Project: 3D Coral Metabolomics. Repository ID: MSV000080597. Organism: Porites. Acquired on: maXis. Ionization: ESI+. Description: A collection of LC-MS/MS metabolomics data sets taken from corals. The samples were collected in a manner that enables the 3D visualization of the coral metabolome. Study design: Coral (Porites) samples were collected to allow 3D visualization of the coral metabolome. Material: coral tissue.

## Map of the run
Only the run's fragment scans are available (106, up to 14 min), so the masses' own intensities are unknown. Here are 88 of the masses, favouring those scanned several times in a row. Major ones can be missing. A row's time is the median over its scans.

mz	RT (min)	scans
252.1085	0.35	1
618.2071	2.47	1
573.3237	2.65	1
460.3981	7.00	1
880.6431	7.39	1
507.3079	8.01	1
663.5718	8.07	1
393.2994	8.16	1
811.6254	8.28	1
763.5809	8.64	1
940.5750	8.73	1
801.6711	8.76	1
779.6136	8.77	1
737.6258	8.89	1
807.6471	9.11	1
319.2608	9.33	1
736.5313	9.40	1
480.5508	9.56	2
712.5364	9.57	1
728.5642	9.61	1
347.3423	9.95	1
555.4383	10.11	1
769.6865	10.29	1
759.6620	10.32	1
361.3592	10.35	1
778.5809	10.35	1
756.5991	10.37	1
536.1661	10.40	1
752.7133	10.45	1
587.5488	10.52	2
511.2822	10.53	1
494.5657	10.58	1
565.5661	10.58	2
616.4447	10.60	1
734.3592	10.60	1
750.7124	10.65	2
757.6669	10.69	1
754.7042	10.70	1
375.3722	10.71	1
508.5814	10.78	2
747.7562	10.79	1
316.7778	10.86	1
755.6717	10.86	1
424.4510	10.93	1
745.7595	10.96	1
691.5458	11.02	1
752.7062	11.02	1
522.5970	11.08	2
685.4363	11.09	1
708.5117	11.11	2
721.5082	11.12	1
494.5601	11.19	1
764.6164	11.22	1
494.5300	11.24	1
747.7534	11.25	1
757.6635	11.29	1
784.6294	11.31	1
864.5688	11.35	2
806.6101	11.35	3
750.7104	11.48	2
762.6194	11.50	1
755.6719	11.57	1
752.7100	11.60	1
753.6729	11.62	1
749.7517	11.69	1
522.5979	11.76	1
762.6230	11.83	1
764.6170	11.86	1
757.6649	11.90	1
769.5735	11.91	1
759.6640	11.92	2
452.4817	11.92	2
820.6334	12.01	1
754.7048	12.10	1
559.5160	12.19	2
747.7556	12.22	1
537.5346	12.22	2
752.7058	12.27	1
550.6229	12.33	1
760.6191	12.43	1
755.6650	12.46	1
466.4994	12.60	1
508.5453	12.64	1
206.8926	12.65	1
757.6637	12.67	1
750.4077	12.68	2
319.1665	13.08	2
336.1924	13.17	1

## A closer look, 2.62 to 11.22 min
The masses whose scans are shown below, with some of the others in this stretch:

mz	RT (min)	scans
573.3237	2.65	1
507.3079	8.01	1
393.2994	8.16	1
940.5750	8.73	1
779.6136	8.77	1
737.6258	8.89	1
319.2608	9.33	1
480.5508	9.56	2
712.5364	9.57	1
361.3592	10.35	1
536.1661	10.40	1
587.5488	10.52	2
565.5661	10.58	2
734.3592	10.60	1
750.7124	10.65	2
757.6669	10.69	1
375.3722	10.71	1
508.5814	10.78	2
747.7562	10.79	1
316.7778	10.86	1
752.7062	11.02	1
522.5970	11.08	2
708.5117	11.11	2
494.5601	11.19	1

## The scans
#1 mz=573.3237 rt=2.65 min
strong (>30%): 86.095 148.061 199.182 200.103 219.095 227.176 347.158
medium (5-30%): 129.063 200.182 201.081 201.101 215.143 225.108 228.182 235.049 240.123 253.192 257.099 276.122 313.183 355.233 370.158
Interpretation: Tentative composition C25H45N6O9+. (p = 0.60).
Fragment ions: 200.103 = C8H14N3O3+; 215.143 = C15H19O+; 227.176 = C12H23N2O2+; 253.192 = C14H25N2O2+; 347.158 = C13H23N4O7+; 370.158 = C11H24N5O9+

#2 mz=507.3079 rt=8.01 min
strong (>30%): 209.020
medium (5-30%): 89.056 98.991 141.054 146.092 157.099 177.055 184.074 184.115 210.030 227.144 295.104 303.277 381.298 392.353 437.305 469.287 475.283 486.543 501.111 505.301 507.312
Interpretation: Neutral losses: CH4O to 475.283.

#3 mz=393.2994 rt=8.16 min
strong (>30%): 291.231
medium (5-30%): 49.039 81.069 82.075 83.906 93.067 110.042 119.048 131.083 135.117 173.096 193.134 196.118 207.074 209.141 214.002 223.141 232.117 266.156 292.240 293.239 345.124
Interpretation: Tentative composition C24H41O4+. Much of the strong signal is not assigned to this ion.

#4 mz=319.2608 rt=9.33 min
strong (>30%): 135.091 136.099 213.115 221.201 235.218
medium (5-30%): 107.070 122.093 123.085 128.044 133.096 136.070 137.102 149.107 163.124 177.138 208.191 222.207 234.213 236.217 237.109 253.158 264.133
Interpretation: By mass alone: 107.070 C4H11O3+.

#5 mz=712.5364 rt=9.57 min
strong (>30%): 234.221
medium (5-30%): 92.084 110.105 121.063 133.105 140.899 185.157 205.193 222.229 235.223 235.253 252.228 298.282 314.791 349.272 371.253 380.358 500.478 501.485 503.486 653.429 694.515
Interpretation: A weak lead: HexCer 34:3;O3, C40H73NO9, [M+H]+. (p = 0.58).
Fragment ions: 234.221 = C16H28N+; 349.272 = C22H37O3+; 501.485 = C31H65O4+; 503.486 = C34H63O2+

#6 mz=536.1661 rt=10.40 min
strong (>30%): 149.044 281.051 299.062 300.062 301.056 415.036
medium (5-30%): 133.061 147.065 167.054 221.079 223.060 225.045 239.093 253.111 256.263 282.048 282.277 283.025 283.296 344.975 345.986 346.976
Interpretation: Unassigned.

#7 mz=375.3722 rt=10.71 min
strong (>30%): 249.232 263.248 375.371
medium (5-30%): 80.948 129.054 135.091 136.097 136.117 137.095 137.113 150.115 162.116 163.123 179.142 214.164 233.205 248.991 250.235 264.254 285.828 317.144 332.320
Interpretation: Ranked ion formulas (unconfirmed): C25H47N2+ 0.27. By mass alone: 163.123 C10H15N2+, 136.097 C5H14NO3+, 135.091 C8H11N2+.

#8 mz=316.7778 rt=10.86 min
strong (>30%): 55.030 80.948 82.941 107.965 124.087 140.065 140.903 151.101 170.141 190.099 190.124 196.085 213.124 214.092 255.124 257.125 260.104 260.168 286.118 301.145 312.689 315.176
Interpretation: By mass alone: 55.030 C2H3N2+.

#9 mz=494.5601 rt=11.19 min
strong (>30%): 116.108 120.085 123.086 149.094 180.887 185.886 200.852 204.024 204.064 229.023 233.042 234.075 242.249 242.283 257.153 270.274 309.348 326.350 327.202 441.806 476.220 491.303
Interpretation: By mass alone: 116.108 C6H14NO+.

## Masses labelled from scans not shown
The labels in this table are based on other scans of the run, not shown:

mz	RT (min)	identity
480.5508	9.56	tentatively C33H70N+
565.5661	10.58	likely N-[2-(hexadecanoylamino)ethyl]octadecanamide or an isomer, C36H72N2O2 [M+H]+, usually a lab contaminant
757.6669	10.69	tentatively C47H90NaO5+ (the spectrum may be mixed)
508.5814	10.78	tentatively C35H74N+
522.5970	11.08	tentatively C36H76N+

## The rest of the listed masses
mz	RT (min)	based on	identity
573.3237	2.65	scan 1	tentatively C25H45N6O9+
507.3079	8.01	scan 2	unknown
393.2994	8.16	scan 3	tentatively C24H41O4+ (the spectrum may be mixed)
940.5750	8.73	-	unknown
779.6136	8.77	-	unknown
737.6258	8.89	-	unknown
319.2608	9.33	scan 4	unknown
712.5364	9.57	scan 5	tentatively HexCer 34:3;O3, C40H73NO9 [M+H]+
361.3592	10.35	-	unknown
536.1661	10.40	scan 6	unknown
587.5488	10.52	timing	probably [M+Na]+ of the molecule that gives 565.5661 (likely N-[2-(hexadecanoylamino)ethyl]octadecanamide or an isomer), usually a lab contaminant
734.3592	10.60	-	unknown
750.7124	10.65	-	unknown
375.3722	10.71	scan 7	unknown
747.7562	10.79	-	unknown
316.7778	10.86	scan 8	unknown
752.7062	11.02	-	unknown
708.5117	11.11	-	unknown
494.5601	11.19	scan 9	unknown

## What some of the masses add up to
- At 10.58 min, 2 masses probably come from one molecule, likely N-[2-(hexadecanoylamino)ethyl]octadecanamide or an isomer (C36H72N2O2), usually a lab contaminant: 565.5661 [M+H]+ and 587.5488 [M+Na]+.